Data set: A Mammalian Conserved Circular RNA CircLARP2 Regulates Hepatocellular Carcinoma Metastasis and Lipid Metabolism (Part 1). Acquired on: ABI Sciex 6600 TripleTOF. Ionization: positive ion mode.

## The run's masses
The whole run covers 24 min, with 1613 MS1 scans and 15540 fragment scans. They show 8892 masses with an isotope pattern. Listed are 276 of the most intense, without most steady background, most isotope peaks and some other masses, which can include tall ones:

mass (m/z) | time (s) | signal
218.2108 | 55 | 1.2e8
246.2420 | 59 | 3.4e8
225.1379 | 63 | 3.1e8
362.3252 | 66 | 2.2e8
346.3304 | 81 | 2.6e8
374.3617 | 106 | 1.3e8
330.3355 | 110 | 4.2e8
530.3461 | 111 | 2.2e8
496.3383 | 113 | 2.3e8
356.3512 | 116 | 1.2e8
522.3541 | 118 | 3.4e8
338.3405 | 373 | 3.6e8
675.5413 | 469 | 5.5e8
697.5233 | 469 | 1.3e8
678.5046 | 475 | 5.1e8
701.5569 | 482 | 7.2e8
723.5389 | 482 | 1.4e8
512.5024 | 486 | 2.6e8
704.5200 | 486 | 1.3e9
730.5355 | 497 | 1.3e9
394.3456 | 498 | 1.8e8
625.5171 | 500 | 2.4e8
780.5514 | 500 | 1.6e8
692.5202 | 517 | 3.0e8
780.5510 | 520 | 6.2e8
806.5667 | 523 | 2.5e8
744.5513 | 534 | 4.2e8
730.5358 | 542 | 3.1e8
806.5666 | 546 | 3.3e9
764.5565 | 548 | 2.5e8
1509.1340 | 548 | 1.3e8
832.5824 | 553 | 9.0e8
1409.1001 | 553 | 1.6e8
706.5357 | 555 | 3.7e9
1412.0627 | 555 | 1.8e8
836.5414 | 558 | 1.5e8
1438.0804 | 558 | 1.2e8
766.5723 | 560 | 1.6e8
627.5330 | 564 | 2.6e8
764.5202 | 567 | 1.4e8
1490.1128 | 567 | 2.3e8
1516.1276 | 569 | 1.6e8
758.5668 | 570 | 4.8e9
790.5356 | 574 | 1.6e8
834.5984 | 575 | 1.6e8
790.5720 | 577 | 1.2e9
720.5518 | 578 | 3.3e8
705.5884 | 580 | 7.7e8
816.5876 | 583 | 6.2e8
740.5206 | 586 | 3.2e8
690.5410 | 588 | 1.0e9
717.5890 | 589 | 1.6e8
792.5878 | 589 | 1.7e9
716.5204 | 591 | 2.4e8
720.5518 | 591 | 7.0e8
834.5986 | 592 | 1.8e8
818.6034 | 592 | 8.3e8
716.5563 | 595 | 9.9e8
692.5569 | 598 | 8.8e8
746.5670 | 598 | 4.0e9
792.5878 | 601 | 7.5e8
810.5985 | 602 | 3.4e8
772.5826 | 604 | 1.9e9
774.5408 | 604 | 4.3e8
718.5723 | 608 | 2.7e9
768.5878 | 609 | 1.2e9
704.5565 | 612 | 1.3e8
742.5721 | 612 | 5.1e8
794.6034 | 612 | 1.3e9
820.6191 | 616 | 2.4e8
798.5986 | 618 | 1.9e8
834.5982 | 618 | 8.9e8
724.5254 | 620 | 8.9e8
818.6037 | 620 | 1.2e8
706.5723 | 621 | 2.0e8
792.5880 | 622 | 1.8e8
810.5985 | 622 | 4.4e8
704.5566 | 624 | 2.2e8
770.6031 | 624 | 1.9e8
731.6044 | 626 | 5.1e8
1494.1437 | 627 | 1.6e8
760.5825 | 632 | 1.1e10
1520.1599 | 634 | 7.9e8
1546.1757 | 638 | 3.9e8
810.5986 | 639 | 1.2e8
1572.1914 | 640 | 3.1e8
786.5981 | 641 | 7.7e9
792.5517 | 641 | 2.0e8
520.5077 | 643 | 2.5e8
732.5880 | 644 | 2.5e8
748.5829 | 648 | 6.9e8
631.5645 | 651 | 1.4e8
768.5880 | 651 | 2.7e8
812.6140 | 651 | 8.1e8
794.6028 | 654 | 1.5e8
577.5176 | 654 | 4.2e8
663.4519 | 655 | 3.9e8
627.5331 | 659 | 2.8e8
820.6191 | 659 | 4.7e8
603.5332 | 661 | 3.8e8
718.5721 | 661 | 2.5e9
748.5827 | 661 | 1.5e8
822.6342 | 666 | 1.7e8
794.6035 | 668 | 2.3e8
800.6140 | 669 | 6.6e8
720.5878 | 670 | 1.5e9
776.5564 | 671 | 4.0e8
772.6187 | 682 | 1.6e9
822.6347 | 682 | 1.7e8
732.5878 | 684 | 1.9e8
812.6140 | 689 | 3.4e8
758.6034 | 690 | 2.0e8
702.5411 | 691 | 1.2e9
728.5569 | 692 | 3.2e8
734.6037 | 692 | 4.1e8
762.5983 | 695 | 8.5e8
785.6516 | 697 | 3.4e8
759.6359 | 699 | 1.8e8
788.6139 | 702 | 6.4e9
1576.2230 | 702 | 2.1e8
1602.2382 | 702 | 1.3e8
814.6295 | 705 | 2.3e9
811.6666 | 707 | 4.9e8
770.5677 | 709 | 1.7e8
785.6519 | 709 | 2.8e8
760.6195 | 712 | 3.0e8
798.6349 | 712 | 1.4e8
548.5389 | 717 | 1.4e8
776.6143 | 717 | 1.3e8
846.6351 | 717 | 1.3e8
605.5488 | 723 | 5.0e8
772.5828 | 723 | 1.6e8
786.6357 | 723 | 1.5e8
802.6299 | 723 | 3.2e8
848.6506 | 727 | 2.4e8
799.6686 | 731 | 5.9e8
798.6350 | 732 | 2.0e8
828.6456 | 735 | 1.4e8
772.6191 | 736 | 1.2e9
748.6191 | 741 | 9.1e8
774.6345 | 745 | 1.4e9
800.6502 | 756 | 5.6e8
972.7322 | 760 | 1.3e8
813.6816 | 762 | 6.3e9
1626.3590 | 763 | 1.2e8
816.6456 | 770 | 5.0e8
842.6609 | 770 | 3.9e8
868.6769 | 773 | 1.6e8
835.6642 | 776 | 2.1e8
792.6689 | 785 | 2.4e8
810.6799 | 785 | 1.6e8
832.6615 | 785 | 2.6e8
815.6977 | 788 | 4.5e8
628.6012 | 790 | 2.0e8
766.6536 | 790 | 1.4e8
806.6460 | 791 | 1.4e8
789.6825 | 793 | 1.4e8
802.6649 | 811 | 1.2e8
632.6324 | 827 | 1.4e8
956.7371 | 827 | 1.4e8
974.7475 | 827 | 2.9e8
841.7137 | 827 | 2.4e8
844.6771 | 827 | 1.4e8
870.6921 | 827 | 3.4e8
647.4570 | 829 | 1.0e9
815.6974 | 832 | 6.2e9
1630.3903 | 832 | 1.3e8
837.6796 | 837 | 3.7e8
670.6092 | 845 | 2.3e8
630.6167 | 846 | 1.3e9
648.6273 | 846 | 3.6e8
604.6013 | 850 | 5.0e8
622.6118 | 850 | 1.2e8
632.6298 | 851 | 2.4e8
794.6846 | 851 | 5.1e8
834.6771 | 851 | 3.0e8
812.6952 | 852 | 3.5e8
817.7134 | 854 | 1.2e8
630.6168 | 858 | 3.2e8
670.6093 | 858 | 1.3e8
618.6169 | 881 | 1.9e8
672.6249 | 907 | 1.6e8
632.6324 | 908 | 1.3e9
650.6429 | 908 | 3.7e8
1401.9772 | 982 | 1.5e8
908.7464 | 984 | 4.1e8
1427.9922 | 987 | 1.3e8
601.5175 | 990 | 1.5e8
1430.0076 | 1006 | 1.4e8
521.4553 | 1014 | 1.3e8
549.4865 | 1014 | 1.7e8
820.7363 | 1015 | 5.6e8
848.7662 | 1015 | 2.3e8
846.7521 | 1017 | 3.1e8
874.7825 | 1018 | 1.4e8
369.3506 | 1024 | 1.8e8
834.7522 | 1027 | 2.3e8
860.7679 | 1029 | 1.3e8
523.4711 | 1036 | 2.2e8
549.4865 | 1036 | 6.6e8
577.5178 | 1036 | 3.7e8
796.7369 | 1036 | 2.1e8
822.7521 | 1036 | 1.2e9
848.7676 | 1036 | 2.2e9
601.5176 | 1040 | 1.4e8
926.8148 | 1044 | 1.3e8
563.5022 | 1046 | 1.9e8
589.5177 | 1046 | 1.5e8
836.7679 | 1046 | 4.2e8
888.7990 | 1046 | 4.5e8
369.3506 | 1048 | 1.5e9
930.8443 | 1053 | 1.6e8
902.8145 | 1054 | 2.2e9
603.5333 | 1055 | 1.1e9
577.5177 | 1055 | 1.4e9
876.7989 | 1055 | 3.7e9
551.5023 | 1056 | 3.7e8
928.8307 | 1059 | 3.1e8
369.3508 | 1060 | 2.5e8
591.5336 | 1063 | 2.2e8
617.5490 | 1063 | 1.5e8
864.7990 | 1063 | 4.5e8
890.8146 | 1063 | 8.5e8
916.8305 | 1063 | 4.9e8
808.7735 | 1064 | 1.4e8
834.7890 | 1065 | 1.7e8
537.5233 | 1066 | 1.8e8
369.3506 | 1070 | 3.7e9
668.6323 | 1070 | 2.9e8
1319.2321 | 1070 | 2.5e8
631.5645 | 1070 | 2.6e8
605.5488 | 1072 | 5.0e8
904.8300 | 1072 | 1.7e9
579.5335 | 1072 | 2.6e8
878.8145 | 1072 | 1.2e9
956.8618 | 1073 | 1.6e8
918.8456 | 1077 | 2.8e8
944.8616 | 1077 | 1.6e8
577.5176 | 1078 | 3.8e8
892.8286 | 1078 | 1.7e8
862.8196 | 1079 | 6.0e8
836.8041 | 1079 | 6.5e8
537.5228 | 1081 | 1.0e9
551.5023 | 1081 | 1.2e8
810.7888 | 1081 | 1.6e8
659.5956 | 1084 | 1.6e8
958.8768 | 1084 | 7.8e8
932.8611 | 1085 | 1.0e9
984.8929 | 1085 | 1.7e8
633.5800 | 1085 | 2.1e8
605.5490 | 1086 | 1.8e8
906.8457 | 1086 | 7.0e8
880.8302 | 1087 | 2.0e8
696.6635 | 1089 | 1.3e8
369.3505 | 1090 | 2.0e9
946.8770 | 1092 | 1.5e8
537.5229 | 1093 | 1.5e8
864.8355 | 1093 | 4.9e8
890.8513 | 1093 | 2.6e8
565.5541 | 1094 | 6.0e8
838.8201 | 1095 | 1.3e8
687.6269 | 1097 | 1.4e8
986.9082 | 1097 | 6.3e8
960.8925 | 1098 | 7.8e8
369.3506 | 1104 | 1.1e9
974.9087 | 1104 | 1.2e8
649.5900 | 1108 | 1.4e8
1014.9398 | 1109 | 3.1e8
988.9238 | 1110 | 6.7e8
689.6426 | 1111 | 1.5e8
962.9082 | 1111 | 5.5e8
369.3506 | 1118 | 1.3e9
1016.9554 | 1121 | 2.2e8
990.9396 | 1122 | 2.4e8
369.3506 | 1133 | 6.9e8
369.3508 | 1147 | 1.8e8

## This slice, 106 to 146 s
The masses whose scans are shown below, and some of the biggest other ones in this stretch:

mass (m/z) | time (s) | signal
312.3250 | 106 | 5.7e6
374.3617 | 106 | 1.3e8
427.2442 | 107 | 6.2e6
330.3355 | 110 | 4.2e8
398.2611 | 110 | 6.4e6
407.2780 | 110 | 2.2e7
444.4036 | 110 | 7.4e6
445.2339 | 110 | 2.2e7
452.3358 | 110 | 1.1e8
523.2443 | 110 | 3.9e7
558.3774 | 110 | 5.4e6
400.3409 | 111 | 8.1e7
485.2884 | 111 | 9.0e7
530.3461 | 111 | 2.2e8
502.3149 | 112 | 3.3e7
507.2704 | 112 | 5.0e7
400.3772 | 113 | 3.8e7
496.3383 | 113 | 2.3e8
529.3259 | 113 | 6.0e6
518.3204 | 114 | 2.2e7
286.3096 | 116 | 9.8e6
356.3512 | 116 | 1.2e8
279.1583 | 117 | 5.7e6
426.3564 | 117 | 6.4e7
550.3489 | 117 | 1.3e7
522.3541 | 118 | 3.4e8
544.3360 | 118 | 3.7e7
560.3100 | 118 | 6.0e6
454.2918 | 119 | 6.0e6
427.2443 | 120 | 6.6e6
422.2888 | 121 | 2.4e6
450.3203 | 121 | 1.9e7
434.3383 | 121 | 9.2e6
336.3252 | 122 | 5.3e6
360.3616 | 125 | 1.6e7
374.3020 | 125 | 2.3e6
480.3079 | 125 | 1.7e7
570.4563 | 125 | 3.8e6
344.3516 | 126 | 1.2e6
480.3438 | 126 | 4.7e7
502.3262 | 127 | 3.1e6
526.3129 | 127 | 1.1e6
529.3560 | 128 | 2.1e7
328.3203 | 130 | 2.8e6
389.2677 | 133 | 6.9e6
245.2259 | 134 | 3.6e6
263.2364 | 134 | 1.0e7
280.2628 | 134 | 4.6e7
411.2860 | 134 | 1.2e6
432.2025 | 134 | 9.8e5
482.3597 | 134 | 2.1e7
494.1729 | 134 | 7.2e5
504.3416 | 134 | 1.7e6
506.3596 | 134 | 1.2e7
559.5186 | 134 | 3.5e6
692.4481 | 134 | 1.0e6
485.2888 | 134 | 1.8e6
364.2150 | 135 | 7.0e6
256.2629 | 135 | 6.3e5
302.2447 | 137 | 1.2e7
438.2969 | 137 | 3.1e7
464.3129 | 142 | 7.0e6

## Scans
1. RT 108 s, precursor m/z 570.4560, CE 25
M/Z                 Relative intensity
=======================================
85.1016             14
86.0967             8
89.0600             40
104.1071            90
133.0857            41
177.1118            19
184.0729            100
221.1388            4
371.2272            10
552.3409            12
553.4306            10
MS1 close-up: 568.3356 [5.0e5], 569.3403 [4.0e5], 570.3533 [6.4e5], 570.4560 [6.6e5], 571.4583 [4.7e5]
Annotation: Mass differences fit NH3 to 553.4306. By mass alone: 133.0857 C6H13O3+, 104.1071 C5H14NO+, 89.0600 C4H9O2+, 86.0967 C5H12N+, 85.1016 C6H13+. No confident formula. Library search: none.

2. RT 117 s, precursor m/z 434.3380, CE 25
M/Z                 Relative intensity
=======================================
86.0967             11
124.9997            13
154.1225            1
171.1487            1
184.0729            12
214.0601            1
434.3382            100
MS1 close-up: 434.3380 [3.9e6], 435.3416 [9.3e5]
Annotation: Ion C23H49NO4P+, likely [M+H]+ of C23H48NO4P; structure open. (p = 0.82).
Peak formulas, by exact mass: 86.0967 = C5H12N+; 124.9997 = C2H6O4P+; 154.1225 = C9H16NO+; 184.0729 = C5H15NO4P+; 434.3382 = C23H49NO4P+ precursor

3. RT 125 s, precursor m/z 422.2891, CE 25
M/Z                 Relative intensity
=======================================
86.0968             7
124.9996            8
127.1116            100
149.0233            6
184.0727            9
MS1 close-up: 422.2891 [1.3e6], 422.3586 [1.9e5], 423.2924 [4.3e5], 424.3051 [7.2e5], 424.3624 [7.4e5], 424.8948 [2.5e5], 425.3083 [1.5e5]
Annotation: Ion formula probably C24H40NO5+. (p = 0.59).
Peak formulas, by exact mass: 127.1116 = C8H15O+; 149.0233 = C8H5O3+

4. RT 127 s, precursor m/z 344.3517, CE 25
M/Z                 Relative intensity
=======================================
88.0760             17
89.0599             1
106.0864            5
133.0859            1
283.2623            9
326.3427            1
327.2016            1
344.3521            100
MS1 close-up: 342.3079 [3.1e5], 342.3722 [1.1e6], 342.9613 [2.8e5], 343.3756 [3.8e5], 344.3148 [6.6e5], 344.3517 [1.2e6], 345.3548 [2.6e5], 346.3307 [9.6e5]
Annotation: The ion is C21H46NO2+. (p = 0.99).
Peak formulas, by exact mass: 326.3427 = C21H44NO+ loss of H2O; 344.3521 = C21H46NO2+ precursor

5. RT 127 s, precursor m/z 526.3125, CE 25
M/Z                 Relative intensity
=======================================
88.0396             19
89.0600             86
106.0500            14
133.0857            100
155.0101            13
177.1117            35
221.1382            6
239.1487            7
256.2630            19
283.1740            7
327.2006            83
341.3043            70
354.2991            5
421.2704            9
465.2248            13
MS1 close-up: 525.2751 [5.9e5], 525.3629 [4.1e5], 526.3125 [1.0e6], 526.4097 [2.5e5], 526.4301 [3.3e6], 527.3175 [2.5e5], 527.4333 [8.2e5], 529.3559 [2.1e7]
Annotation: Likely the lipid LPS 18:0 (C24H48NO9P, [M+H]+). (p = 0.87) The spectrum may be mixed.
Peak formulas, by exact mass: 88.0396 = C3H6NO2+; 89.0600 = C4H9O2+; 106.0500 = C3H8NO3+; 133.0857 = C6H13O3+; 155.0101 = C3H8O5P+; 177.1117 = C8H17O4+; 221.1382 = C10H21O5+; 239.1487 = C10H23O6+; 256.2630 = C16H34NO+; 341.3043 = C21H41O3+; 421.2704 = C21H42O6P+

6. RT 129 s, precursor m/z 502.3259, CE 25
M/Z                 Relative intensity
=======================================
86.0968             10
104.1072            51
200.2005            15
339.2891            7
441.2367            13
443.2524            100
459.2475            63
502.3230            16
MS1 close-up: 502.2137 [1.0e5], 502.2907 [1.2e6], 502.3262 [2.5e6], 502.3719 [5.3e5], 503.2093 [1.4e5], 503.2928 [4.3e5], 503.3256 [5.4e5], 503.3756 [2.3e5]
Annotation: Likely the lipid LPC O-16:1 (C24H50NO6P, [M+Na]+). (p = 0.82).
Peak formulas, by exact mass: 86.0968 = C5H12N+; 104.1072 = C5H14NO+; 200.2005 = C12H26NO+; 339.2891 = C21H39O3+; 443.2524 = C21H41NaO6P+ loss of C3H9N; 502.3230 = C24H50NNaO6P+ precursor

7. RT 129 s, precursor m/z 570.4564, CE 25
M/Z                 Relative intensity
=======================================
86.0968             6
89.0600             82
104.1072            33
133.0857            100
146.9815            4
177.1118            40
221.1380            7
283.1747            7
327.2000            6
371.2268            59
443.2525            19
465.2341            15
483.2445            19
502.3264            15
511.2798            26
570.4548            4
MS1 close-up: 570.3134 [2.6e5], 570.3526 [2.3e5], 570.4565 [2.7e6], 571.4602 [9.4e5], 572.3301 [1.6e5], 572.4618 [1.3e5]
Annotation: The ion is C29H64NO9+. (p = 0.96).
Peak formulas, by exact mass: 89.0600 = C4H9O2+; 133.0857 = C6H13O3+; 177.1118 = C8H17O4+; 221.1380 = C10H21O5+; 283.1747 = C12H27O7+; 371.2268 = C16H35O9+; 570.4548 = C29H64NO9+ precursor

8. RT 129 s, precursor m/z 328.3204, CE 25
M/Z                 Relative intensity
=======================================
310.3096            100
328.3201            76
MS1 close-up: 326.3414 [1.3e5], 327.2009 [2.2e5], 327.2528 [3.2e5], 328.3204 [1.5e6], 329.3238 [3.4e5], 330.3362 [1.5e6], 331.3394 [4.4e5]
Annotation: The ion is C20H42NO2+. (p = 1.00).
Chance of each structure for C20H41NO2 [M+H]+: 0.06 N,N-Dimethylsphingosine, CCCCCCCCCCCCCC=CC(O)C(CO)N(C)C; 0.04 NAE 18:0, CCCCCCCCCCCCCCCCCC(=O)NCCO; 0.03 6-(tetradecylamino)hexanoic acid, CCCCCCCCCCCCCCNCCCCCC(=O)O; 0.87 something else
Peak formulas, by exact mass: 310.3096 = C20H40NO+ loss of H2O; 328.3201 = C20H42NO2+ precursor

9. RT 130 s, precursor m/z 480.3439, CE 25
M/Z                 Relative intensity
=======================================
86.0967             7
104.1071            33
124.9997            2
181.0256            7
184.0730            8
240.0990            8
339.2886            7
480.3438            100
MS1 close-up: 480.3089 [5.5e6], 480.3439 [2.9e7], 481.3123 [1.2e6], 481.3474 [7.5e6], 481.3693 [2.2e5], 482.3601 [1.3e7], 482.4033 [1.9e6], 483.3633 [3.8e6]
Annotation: Appears at about the same time as scan 6, and the two masses fit one molecule, C24H50NO6P, as [M+Na]+ there and [M+H]+ here. The ion is then C24H51NO6P+.
Peak formulas, by exact mass: 86.0967 = C5H12N+; 104.1071 = C5H14NO+; 124.9997 = C2H6O4P+; 181.0256 = C5H10O5P+; 184.0730 = C5H15NO4P+; 240.0990 = C8H19NO5P+; 339.2886 = C21H39O3+; 480.3438 = C24H51NO6P+ precursor

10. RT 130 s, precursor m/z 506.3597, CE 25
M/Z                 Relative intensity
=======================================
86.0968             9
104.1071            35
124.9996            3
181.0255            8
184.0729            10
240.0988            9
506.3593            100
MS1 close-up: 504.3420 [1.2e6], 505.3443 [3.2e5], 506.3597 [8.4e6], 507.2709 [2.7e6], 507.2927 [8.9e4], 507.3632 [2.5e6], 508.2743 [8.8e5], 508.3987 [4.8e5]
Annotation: A weak lead: LPC O-18:2, C26H52NO6P, [M+H]+. (p = 0.50).
Peak formulas, by exact mass: 86.0968 = C5H12N+; 104.1071 = C5H14NO+; 124.9996 = C2H6O4P+; 181.0255 = C5H10O5P+; 184.0729 = C5H15NO4P+; 240.0988 = C8H19NO5P+; 506.3593 = C26H53NO6P+ precursor

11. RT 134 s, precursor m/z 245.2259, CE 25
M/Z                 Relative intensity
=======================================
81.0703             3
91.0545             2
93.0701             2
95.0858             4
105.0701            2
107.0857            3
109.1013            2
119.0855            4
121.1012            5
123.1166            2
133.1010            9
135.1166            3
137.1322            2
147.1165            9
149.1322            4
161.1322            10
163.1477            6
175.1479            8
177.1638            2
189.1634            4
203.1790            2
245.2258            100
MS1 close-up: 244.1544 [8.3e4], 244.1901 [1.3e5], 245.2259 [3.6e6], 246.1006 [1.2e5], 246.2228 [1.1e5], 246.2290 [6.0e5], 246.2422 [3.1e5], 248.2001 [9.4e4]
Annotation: The ion is C18H29+. Possibly formed in the source. (p = 1.00).
Peak formulas, by exact mass: 81.0703 = C6H9+; 91.0545 = C7H7+; 93.0701 = C7H9+; 95.0858 = C7H11+; 105.0701 = C8H9+; 107.0857 = C8H11+; 109.1013 = C8H13+; 119.0855 = C9H11+; 121.1012 = C9H13+; 123.1166 = C9H15+; 133.1010 = C10H13+; 135.1166 = C10H15+; 137.1322 = C10H17+; 147.1165 = C11H15+ loss of C7H14; 149.1322 = C11H17+ loss of C7H12; 161.1322 = C12H17+ loss of C6H12; 163.1477 = C12H19+ loss of C6H10; 175.1479 = C13H19+ loss of C5H10; 177.1638 = C13H21+ loss of C5H8; 189.1634 = C14H21+ loss of C4H8; 203.1790 = C15H23+ loss of C3H6; 245.2258 = C18H29+ precursor

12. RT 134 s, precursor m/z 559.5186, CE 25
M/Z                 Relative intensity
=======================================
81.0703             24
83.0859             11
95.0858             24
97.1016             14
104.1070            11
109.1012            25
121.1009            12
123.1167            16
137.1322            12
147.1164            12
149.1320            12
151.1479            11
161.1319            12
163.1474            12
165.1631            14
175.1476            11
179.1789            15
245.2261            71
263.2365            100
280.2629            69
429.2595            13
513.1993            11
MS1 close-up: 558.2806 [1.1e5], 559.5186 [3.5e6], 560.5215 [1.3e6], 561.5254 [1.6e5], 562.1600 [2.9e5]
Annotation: The ion is C36H67N2O2+. (p = 0.97).
Peak formulas, by exact mass: 81.0703 = C6H9+; 83.0859 = C6H11+; 95.0858 = C7H11+; 97.1016 = C7H13+; 104.1070 = C5H14NO+; 109.1012 = C8H13+; 121.1009 = C9H13+; 123.1167 = C9H15+; 137.1322 = C10H17+; 147.1164 = C11H15+; 149.1320 = C11H17+; 151.1479 = C11H19+; 161.1319 = C12H17+; 163.1474 = C12H19+; 165.1631 = C12H21+; 175.1476 = C13H19+; 179.1789 = C13H23+; 245.2261 = C18H29+; 263.2365 = C18H31O+; 280.2629 = C18H34NO+

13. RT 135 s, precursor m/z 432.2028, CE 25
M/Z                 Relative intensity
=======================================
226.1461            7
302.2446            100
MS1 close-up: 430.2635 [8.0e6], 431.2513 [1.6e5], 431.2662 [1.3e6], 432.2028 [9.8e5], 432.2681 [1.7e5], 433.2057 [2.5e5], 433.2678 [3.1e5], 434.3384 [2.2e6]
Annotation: Tentative formulas, best first: C18H37NNaO5P2+ 0.09. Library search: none.

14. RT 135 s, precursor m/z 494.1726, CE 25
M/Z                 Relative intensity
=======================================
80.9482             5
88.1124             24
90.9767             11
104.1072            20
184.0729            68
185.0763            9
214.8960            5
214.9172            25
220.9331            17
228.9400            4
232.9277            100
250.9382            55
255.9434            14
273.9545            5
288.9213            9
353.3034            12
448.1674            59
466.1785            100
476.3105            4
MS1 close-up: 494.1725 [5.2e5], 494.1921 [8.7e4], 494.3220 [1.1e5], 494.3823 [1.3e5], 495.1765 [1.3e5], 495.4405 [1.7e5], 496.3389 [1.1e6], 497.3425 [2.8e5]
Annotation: Mass differences fit CO to 466.1785, CH2O2 to 448.1674. By mass alone: 104.1072 C5H14NO+, 88.1124 C5H14N+. No confident formula. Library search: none.

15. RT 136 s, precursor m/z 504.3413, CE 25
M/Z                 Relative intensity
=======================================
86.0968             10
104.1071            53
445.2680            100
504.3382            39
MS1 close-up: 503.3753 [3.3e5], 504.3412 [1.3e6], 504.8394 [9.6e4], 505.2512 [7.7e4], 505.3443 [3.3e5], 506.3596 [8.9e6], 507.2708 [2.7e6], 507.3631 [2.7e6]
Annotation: A weak lead: LPC O-16:0, C24H52NO6P, [M+Na]+. (p = 0.63).
Peak formulas, by exact mass: 86.0968 = C5H12N+; 104.1071 = C5H14NO+; 445.2680 = C21H43NaO6P+ loss of C3H9N; 504.3382 = C24H52NNaO6P+ precursor

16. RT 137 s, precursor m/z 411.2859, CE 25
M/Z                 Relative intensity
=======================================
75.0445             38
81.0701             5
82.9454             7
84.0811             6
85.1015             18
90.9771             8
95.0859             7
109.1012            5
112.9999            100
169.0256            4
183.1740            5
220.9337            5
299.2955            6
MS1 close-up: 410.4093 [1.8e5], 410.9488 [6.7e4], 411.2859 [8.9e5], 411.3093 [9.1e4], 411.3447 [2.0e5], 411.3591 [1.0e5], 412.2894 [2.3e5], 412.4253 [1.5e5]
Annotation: Ion C20H44O6P+, likely [M+H]+ of C20H43O6P; structure open. (p = 0.76).
Chance of each structure for C20H43O6P [M+H]+: 0.35 mlpa(O-16:0), CCCCCCCCCCCCCCCCOCC(O)COP(=O)(O)OC; 0.65 something else
Peak formulas, by exact mass: 75.0445 = C3H7O2+; 81.0701 = C6H9+; 85.1015 = C6H13+; 95.0859 = C7H11+; 109.1012 = C8H13+; 112.9999 = CH6O4P+; 169.0256 = C4H10O5P+; 183.1740 = C12H23O+; 299.2955 = C19H39O2+

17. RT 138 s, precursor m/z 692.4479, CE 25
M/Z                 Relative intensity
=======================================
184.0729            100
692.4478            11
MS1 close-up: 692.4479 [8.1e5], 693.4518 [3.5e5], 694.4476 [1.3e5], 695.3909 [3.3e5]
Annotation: Ion formula probably C35H67NO10P+.
Peak formulas, by exact mass: 184.0729 = C5H15NO4P+; 692.4478 = C35H67NO10P+ precursor

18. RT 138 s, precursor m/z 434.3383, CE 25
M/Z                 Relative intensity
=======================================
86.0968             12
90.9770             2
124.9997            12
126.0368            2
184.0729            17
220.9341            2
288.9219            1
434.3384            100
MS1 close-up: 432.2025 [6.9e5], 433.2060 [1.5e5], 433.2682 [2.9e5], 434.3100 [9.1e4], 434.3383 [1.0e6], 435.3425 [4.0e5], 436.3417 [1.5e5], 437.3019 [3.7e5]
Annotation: Ion C23H49NO4P+, likely [M+H]+ of C23H48NO4P; structure open. (p = 0.94).
Peak formulas, by exact mass: 86.0968 = C5H12N+; 124.9997 = C2H6O4P+; 184.0729 = C5H15NO4P+; 434.3384 = C23H49NO4P+ precursor

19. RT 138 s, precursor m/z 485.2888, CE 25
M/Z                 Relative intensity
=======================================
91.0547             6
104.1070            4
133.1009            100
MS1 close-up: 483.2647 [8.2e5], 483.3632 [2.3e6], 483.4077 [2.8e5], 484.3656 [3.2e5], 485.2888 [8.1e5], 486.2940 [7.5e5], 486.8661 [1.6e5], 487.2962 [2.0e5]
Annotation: By mass alone: 133.1009 C10H13+, 91.0547 C7H7+. No confident formula. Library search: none.

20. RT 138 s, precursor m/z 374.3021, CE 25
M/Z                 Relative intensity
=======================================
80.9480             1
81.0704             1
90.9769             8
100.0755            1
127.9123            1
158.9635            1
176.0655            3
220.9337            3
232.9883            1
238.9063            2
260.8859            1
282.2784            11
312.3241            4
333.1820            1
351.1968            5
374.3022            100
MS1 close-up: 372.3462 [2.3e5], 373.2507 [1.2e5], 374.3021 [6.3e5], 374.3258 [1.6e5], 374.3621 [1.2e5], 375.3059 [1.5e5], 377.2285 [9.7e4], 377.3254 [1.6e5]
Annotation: The ion is C22H41NNaO2+. Another ion of the same compound would help confirm this.

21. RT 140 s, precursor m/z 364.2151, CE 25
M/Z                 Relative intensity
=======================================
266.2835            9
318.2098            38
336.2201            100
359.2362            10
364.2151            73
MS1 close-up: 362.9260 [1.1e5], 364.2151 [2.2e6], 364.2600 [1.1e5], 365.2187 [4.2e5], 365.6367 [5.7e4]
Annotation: Mass differences fit CO to 336.2201, CH2O2 to 318.2098. Tentative formulas, best first: C17H34NO5S+ 0.50. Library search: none.

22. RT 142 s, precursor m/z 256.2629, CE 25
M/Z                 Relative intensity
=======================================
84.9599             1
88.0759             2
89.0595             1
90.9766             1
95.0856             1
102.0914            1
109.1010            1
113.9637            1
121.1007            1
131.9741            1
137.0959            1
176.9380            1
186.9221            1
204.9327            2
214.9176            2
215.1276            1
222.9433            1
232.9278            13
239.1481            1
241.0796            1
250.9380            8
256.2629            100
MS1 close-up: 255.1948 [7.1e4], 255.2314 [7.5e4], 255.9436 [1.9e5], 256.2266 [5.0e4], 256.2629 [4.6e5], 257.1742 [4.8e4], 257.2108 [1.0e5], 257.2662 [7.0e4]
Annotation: Ion formula probably C16H34NO+. The call may need more than this one scan.

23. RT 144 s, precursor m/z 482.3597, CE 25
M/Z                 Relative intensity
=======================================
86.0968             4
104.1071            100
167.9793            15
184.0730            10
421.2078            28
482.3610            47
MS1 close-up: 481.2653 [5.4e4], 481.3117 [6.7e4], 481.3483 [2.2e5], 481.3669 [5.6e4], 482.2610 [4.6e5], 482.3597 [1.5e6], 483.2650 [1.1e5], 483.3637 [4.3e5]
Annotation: Elutes with scan 15, and the two masses fit one molecule, C24H52NO6P, as [M+Na]+ there and [M+H]+ here. Likely the lipid LPC O-16:0 (C24H52NO6P, [M+H]+). (p = 0.77).
Peak formulas, by exact mass: 86.0968 = C5H12N+; 104.1071 = C5H14NO+; 184.0730 = C5H15NO4P+; 482.3610 = C24H53NO6P+ precursor

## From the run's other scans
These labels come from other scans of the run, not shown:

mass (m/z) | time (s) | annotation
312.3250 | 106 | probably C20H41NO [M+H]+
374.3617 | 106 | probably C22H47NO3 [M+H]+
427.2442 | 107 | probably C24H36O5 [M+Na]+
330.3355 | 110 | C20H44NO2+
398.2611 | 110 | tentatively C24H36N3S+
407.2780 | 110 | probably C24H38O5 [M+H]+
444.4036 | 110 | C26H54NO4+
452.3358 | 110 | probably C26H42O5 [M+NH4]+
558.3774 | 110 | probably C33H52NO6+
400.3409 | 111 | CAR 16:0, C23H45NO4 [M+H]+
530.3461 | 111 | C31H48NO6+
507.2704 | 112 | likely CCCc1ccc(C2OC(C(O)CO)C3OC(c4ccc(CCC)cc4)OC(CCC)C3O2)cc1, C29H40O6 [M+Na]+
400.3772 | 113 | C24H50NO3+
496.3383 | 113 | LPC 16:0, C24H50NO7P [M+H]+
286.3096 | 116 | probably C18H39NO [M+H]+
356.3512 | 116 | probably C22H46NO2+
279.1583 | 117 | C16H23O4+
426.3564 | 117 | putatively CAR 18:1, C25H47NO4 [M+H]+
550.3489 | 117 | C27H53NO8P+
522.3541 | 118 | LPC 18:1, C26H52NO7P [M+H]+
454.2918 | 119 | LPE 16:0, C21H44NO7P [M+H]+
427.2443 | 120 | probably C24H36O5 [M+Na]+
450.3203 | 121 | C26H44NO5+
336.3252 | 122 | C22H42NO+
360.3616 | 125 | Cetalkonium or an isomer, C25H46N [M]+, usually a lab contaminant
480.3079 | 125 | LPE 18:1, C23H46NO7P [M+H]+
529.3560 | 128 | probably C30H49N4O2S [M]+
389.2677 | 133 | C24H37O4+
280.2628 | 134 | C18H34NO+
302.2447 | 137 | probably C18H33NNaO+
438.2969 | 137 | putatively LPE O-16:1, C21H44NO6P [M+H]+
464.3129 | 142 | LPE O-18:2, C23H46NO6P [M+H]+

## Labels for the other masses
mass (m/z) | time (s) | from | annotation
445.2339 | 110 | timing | probably [M+K]+ of the molecule that gives 407.2780 (C24H38O5)
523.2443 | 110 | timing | probably [M+K]+ of the molecule that gives 507.2704 (C29H40O6)
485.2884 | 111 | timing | probably [M+H]+ of the molecule that gives 507.2704 (C29H40O6)
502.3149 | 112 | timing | probably [M+NH4]+ of the molecule that gives 507.2704 (C29H40O6)
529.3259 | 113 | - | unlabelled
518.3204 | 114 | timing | probably [M+Na]+ of the molecule that gives 496.3383 (LPC 16:0)
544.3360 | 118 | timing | probably [M+Na]+ of the molecule that gives 522.3541 (LPC 18:1)
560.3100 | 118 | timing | probably [M+K]+ of the molecule that gives 522.3541 (LPC 18:1)
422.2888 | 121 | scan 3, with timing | probably [M+NH4]+ of the molecule that gives 427.2443 (C24H36O5)
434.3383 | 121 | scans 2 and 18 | probably C23H48NO4P [M+H]+
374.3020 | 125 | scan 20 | probably C22H41NNaO2+
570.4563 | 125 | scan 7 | C29H64NO9+
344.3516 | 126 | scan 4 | C21H46NO2+
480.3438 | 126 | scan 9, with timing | probably [M+H]+ of the molecule that gives 502.3262 (likely LPC O-16:1)
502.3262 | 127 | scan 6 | likely LPC O-16:1, C24H50NO6P [M+Na]+
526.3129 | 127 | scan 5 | likely LPS 18:0, C24H48NO9P [M+H]+ (the spectrum may be mixed)
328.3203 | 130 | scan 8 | C20H42NO2+
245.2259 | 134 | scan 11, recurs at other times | C18H29+ (perhaps background, or a peak's tail)
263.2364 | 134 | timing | probably [M+H-NH3]+ of the molecule that gives 280.2628 (C18H33NO)
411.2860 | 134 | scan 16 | probably C20H43O6P [M+H]+
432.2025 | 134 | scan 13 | unlabelled
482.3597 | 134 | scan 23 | likely LPC O-16:0, C24H52NO6P [M+H]+
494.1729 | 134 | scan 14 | unlabelled
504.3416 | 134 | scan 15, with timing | probably [M+Na]+ of the molecule that gives 482.3597 (likely LPC O-16:0)
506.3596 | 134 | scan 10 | tentatively LPC O-18:2, C26H52NO6P [M+H]+
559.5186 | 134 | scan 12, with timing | probably [2M+H]+ of the molecule that gives 280.2628 (C18H33NO)
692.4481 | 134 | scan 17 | tentatively C35H67NO10P+
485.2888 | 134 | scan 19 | unlabelled
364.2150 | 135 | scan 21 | unlabelled
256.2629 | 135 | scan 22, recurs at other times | tentatively C16H34NO+ (perhaps background, or a peak's tail)

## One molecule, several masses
- At 110 s, 2 masses probably come from one molecule, C24H38O5: 407.2780 [M+H]+ and 445.2339 [M+K]+.
- At 112 s, 4 masses probably come from one molecule, likely CCCc1ccc(C2OC(C(O)CO)C3OC(c4ccc(CCC)cc4)OC(CCC)C3O2)cc1 (C29H40O6): 507.2704 [M+Na]+, 485.2884 [M+H]+, 502.3149 [M+NH4]+ and 523.2443 [M+K]+.
- At 113 s, 2 masses probably come from one molecule, LPC 16:0 (C24H50NO7P): 496.3383 [M+H]+ and 518.3204 [M+Na]+.
- At 118 s, 3 masses probably come from one molecule, LPC 18:1 (C26H52NO7P): 522.3541 [M+H]+, 544.3360 [M+Na]+ and 560.3100 [M+K]+.
- At 120 s, 2 masses probably come from one molecule, C24H36O5: 427.2443 [M+Na]+ and 422.2888 [M+NH4]+.
- At 127 s, 2 masses probably come from one molecule, likely LPC O-16:1 (C24H50NO6P): 502.3262 [M+Na]+ and 480.3438 [M+H]+.
- At 134 s, 2 masses probably come from one molecule, likely LPC O-16:0 (C24H52NO6P): 482.3597 [M+H]+ and 504.3416 [M+Na]+.
- At 134 s, 3 masses probably come from one molecule, C18H33NO: 280.2628 [M+H]+, 559.5186 [2M+H]+ and 263.2364 [M+H-NH3]+.